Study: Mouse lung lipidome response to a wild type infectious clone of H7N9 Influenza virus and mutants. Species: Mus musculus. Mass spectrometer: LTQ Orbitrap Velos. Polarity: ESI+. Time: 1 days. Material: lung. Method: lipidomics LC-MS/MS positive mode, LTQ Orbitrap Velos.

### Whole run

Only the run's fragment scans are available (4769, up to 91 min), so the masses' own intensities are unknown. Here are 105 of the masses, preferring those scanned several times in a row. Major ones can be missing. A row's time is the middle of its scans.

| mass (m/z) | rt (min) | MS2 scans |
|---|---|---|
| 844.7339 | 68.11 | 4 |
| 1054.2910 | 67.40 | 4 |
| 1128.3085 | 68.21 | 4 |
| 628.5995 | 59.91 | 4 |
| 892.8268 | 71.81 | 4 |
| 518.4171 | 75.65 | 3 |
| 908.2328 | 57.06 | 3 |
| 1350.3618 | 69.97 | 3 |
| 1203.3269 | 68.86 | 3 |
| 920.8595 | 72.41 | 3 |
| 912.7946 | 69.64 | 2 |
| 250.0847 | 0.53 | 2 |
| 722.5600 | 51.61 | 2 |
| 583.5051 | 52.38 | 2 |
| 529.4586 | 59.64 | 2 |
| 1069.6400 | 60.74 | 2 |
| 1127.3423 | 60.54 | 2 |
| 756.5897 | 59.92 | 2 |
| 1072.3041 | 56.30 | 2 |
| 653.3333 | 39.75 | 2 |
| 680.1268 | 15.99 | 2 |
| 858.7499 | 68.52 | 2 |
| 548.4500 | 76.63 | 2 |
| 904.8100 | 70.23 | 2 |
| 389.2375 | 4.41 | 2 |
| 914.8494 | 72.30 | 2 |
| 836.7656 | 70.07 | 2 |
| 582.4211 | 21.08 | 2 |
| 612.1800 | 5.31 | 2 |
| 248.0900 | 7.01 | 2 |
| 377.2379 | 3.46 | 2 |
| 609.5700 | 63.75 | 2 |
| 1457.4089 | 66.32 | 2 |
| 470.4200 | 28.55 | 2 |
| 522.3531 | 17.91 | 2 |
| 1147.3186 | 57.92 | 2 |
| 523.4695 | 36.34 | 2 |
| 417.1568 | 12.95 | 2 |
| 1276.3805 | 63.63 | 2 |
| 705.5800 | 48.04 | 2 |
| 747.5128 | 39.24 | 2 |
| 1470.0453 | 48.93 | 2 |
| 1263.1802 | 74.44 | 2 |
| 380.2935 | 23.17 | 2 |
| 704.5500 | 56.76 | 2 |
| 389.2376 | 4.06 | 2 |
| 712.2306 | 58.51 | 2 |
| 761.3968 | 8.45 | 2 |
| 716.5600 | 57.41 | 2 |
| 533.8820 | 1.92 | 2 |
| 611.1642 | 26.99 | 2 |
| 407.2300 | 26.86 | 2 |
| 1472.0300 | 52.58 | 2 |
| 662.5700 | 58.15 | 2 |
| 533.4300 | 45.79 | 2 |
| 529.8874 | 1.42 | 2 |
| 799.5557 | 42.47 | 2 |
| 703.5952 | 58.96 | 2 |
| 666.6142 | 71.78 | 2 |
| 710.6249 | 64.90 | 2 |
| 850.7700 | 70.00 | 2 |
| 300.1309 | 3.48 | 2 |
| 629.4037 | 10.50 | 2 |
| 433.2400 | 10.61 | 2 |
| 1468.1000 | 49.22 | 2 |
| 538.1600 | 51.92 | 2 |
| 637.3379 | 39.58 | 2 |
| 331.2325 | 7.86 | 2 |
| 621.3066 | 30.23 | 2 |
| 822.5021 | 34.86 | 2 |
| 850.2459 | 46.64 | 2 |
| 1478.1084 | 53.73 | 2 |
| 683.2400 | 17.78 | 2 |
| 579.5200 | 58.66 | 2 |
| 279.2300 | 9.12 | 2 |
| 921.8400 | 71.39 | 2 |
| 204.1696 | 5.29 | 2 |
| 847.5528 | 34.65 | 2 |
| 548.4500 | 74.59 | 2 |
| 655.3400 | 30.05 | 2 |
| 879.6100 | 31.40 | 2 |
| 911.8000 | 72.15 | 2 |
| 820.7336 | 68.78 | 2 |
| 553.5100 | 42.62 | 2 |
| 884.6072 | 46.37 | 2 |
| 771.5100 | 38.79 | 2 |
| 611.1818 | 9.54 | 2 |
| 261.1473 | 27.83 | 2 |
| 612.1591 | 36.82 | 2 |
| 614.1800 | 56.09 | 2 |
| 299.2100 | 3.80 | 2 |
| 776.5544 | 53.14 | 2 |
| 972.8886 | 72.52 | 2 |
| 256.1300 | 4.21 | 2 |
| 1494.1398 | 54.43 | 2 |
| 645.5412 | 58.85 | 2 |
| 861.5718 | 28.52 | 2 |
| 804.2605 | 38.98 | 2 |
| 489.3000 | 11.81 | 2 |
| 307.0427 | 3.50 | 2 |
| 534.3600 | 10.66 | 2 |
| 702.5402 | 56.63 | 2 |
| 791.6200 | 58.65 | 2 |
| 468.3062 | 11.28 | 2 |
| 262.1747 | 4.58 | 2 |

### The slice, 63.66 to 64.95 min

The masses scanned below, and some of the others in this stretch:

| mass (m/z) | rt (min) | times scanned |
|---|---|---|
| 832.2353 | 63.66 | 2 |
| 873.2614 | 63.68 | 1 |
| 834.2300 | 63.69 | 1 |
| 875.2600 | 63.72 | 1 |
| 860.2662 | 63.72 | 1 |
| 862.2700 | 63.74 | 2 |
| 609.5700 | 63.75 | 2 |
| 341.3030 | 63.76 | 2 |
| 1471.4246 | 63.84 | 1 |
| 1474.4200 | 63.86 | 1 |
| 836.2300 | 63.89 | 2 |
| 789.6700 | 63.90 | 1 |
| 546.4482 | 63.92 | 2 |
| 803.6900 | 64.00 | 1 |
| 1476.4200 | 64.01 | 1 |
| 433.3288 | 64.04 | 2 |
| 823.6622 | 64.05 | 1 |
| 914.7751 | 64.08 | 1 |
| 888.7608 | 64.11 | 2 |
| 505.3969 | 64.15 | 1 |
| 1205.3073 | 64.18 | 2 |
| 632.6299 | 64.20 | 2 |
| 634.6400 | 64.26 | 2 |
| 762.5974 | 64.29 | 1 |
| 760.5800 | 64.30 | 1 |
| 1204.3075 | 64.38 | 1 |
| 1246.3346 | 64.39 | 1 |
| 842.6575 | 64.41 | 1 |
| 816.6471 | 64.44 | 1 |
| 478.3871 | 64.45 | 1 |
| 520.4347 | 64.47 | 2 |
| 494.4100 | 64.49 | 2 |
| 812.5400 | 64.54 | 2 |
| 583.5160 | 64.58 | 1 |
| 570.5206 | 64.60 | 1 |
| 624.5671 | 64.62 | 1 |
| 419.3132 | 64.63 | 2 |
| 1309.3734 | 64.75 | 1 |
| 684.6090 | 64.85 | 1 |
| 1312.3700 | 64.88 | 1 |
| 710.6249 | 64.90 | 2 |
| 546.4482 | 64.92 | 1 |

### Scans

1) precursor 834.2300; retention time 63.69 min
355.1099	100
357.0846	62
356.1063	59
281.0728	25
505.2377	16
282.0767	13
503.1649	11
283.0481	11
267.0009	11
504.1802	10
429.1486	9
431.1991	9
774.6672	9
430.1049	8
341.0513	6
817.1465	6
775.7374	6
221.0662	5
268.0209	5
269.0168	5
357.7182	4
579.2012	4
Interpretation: Reads as siloxane background ion. This scan alone may not settle the call.

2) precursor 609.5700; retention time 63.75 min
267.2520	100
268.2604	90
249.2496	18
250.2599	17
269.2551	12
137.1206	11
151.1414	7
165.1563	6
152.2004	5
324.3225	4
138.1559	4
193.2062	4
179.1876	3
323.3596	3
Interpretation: Best ion formula, uncertain: C39H75O4+. The selected precursor is its M+2 isotope peak.

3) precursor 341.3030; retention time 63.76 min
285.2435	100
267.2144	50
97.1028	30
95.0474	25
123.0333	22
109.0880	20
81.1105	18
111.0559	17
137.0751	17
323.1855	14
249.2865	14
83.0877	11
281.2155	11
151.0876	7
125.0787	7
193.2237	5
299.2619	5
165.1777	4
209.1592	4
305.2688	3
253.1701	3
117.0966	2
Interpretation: Ion formula C21H41O3+; adduct and structure open. This scan alone may not settle the call. Much of the strong signal is not assigned to this ion.

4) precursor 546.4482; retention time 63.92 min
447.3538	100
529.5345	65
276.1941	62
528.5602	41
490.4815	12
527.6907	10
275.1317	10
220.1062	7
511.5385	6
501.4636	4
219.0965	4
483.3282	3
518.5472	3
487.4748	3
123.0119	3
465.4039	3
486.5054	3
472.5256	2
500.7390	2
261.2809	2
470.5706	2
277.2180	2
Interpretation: Best ion formula, uncertain: C34H60NO4+.

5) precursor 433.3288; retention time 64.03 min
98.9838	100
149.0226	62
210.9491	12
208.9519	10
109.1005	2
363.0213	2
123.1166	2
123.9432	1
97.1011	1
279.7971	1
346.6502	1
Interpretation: Best ion formula, uncertain: C27H45O4+. Much of the strong signal is not assigned to this ion.

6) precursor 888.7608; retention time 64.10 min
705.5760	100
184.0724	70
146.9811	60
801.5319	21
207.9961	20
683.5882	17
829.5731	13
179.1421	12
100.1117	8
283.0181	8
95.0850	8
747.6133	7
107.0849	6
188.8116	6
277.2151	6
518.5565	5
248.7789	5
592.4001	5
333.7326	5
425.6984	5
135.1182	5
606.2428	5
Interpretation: Low-mass fragments fit 107.0849 C8H11+, 100.1117 C6H14N+, 95.0850 C7H11+. No formula scored well. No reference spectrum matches.

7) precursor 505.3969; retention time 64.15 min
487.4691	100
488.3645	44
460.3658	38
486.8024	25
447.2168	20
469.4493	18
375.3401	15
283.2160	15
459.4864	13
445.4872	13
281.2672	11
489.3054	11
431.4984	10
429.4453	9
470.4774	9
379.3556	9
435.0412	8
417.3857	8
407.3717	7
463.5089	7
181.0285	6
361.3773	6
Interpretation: Best ion formula, uncertain: C30H53N2O4+. This scan alone may not settle the call.

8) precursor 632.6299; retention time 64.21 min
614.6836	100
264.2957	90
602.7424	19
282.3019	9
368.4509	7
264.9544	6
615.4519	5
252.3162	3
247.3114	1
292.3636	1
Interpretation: Best ion formula, uncertain: C42H82NO2+. This scan alone may not settle the call. Much of the strong signal is not assigned to this ion.

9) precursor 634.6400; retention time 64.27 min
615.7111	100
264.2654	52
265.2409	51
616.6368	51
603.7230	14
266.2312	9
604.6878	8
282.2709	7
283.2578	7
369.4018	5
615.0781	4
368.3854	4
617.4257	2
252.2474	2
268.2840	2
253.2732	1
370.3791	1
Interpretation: Reads as inorganic or metal-containing ion.

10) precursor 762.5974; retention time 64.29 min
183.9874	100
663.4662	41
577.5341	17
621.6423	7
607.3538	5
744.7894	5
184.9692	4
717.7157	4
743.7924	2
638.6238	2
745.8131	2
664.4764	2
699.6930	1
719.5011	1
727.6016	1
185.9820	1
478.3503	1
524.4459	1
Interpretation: Best ion formula, uncertain: C42H85NO8P+. This scan alone may not settle the call.

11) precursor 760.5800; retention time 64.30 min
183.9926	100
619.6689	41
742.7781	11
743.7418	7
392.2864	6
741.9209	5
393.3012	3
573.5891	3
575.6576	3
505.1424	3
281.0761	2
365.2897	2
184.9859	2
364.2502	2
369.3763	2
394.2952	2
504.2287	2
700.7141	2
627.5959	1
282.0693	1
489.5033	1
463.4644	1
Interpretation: Best ion formula, uncertain: C42H83NO8P+. This scan alone may not settle the call.

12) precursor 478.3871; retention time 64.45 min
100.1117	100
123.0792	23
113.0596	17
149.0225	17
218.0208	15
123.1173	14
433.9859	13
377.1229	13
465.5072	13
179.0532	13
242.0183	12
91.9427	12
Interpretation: Best ion formula, uncertain: C29H52NO4+.
Fragment ions:
113.0596 C6H9O2+
123.0792 C8H11O+
123.1173 C9H15+
149.0225 C8H5O3+

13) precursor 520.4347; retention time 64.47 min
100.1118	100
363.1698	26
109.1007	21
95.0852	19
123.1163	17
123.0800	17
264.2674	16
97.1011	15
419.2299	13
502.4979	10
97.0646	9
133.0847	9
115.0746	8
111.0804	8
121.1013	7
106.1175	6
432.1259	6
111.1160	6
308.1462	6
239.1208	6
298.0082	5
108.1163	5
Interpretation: Low-mass fragments fit 123.1163 C9H15+, 123.0800 C8H11O+, 121.1013 C9H13+, 111.1160 C8H15+, 111.0804 C7H11O+, 109.1007 C8H13+, 100.1118 C6H14N+, 97.1011 C7H13+, 97.0646 C6H9O+, 95.0852 C7H11+. Ranked ion formulas (unconfirmed): C32H58NO4+ 0.49. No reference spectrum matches.

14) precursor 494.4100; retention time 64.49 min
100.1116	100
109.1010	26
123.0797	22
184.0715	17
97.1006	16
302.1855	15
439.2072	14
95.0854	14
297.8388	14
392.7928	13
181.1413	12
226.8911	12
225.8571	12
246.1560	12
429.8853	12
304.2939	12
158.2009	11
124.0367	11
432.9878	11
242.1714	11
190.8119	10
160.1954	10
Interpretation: Low-mass fragments fit 109.1010 C8H13+, 100.1116 C6H14N+, 97.1006 C7H13+, 95.0854 C7H11+. No formula scored well. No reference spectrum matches.

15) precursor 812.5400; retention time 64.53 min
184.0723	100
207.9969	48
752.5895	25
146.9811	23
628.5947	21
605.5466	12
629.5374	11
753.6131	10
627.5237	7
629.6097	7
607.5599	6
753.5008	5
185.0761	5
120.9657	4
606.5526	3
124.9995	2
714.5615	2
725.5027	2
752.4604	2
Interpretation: Likely the lipid PS 38:4 (C44H78NO10P, [M+H]+).
Fragment ions:
184.0723 C5H15NO4P+
605.5466 C39H73O4+
753.5008 C42H74O9P+ (C2H5NO lost)

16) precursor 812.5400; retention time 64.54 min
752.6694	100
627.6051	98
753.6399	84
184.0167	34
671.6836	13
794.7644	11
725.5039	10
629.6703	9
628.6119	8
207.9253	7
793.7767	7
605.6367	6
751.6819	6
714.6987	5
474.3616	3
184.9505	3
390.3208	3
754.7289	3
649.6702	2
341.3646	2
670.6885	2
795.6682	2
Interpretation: Best ion formula, uncertain: C44H79NO10P+. Much of the strong signal is not assigned to this ion.

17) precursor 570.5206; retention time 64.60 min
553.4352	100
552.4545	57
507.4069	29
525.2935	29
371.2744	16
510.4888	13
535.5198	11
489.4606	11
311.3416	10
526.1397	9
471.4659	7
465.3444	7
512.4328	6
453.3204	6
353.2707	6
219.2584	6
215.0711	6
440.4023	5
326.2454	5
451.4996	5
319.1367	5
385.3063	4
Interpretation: Best ion formula, uncertain: C38H68NO2+. This scan alone may not settle the call. Much of the strong signal is not assigned to this ion.

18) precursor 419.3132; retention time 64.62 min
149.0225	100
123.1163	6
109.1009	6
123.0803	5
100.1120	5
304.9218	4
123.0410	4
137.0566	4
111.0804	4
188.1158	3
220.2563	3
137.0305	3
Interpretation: [M+H]+ of C26H42O4; a weak lead is Diisononyl phthalate, CC(C)CCCCCCOC(=O)c1ccccc1C(=O)OCCCCCCC(C)C or something close to it.
Fragment ions:
109.1009 C8H13+
123.0803 C8H11O+
123.1163 C9H15+
149.0225 C8H5O3+

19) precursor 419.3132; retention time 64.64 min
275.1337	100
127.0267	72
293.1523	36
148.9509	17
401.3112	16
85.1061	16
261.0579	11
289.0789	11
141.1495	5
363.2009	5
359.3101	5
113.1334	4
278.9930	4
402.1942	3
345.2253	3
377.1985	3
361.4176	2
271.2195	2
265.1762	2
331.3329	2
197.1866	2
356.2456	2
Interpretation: Ion formula C26H43O4+; adduct and structure open. This scan alone may not settle the call. Much of the strong signal is not assigned to this ion.

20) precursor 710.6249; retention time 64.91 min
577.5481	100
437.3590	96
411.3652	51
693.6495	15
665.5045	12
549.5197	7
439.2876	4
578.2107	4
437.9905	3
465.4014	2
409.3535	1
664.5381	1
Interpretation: Ion formula C43H84NO6+; adduct and structure open. This scan alone may not settle the call.

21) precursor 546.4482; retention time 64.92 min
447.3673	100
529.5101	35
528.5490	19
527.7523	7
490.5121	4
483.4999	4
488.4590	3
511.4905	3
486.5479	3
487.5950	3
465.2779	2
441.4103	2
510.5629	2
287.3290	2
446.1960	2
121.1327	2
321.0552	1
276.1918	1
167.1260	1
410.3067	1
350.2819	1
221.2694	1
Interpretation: Best ion formula, uncertain: C34H60NO4+.
Fragment ions:
447.3673 C28H49NO3+•

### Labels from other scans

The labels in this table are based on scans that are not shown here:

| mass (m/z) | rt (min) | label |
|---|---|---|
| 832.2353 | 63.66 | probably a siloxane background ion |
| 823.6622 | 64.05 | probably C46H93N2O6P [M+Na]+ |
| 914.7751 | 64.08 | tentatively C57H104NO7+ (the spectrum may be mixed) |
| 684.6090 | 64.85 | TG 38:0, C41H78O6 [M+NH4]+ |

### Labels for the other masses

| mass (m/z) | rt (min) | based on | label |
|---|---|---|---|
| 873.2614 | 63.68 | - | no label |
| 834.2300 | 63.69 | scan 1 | probably a siloxane background ion |
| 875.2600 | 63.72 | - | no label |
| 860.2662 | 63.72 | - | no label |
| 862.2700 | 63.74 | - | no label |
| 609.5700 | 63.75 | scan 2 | perhaps an isotope peak of C39H75O4+ |
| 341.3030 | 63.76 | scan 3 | probably C21H41O3+ (the spectrum may be mixed) |
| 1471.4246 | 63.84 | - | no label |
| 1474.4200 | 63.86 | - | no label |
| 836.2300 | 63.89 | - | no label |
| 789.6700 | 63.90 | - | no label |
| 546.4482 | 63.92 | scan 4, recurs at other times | tentatively C34H60NO4+ (perhaps background, or a peak's tail) |
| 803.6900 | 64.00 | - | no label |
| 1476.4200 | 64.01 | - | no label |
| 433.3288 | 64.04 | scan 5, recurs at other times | tentatively C27H45O4+ (the spectrum may be mixed) (perhaps background, or a peak's tail) |
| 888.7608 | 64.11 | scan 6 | no label |
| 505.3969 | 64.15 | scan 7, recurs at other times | tentatively C30H53N2O4+ (perhaps background, or a peak's tail) |
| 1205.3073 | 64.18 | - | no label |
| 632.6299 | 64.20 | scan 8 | tentatively C42H82NO2+ (the spectrum may be mixed) |
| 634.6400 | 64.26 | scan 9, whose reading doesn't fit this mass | no label |
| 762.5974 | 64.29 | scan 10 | tentatively C42H85NO8P+ |
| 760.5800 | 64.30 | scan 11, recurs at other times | tentatively C42H83NO8P+ (perhaps background, or a peak's tail) |
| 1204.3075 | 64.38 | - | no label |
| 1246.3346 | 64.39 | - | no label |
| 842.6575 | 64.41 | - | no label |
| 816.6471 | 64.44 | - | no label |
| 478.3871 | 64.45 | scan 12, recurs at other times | tentatively C29H52NO4+ (perhaps background, or a peak's tail) |
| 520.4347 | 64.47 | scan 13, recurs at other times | no label (perhaps background, or a peak's tail) |
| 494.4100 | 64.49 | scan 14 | no label |
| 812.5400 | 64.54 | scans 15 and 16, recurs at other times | likely PS 38:4, C44H78NO10P [M+H]+ (perhaps background, or a peak's tail) |
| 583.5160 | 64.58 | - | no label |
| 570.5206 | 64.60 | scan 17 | tentatively C38H68NO2+ (the spectrum may be mixed) |
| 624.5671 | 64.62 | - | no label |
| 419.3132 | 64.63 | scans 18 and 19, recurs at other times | tentatively Diisononyl phthalate or an isomer, C26H42O4 [M+H]+, usually a lab contaminant (perhaps background, or a peak's tail) |
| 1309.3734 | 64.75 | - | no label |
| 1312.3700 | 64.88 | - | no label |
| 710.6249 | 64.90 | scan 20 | probably C43H84NO6+ |
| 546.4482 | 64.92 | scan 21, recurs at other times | tentatively C34H60NO4+ (perhaps background, or a peak's tail) |